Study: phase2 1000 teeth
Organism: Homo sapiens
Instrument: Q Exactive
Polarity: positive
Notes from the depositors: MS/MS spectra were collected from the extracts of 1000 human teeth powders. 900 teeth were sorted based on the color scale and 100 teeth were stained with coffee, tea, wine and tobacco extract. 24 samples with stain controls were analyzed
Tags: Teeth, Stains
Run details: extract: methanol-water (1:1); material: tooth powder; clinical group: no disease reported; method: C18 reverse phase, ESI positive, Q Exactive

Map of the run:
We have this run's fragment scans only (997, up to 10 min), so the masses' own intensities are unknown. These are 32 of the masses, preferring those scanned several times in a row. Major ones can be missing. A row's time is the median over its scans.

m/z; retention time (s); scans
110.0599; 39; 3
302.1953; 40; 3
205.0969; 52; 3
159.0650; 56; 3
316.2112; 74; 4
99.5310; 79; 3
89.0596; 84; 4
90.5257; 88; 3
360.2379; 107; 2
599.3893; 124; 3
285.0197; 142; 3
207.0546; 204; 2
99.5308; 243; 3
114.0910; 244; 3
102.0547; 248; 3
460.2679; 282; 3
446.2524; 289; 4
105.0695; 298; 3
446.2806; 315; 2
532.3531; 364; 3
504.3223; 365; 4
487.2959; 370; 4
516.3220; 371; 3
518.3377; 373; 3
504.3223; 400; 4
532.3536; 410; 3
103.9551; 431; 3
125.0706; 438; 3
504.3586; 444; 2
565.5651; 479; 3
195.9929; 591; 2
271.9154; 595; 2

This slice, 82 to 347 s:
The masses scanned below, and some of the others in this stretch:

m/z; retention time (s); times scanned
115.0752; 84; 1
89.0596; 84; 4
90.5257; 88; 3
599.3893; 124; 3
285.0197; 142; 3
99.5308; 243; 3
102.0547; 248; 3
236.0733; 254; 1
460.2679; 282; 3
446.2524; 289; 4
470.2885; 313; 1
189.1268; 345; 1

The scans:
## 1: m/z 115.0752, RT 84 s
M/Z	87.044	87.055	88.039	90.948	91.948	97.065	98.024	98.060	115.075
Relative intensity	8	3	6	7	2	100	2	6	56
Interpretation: C6H11O2+; most likely C6H10O2 as [M+H]+. No structure assigned.
Peaks:
  115.075 precursor
  97.065 C6H9O+ (H2O lost)
  87.044 C4H7O2+ (C2H4 lost)

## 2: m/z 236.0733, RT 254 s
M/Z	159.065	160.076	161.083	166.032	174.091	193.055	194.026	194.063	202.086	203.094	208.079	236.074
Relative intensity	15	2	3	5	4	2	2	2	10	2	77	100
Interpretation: C12H14NO2S+; most likely C12H13NO2S as [M+H]+. No structure assigned. Likely class: Benzothiazines.
Peaks:
  236.074 precursor
  208.079 C11H14NOS+ (CO lost)
  202.086 C12H12NO2+ (H2S lost)
  174.091 C11H12NO+ (CH2OS lost)
  166.032 C8H8NOS+ (C4H6O lost)

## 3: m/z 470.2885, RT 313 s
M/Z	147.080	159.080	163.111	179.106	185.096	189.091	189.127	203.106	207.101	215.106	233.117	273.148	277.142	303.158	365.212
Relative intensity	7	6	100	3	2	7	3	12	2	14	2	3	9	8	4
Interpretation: Ion formula C28H40NO5+; adduct and structure open.
Peaks:
  303.158 C18H23O4+ (C10H17NO lost)
  277.142 C16H21O4+ (C12H19NO lost)
  215.106 C14H15O2+
  203.106 C13H15O2+
  189.091 C12H13O2+
  163.111 C11H15O+
  159.080 C11H11O+
  147.080 C10H11O+

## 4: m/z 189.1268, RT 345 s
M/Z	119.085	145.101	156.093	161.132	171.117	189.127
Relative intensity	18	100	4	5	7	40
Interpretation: Ion formula C13H17O+; adduct and structure open.
Peaks:
  189.127 precursor
  171.117 C13H15+ (H2O lost)
  161.132 C12H17+ (CO lost)
  145.101 C11H13+ (C2H4O lost)
  119.085 C9H11+ (C4H6O lost)

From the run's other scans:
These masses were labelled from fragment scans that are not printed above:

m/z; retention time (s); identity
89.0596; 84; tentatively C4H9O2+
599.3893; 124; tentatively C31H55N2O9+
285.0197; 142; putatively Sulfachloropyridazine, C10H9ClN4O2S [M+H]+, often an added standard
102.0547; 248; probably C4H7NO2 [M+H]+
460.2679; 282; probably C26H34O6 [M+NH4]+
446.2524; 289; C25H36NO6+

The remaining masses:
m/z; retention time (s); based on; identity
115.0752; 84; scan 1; probably C6H10O2 [M+H]+
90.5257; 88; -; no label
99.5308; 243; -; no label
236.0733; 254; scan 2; probably C12H13NO2S [M+H]+
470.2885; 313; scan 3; C28H40NO5+
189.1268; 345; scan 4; C13H17O+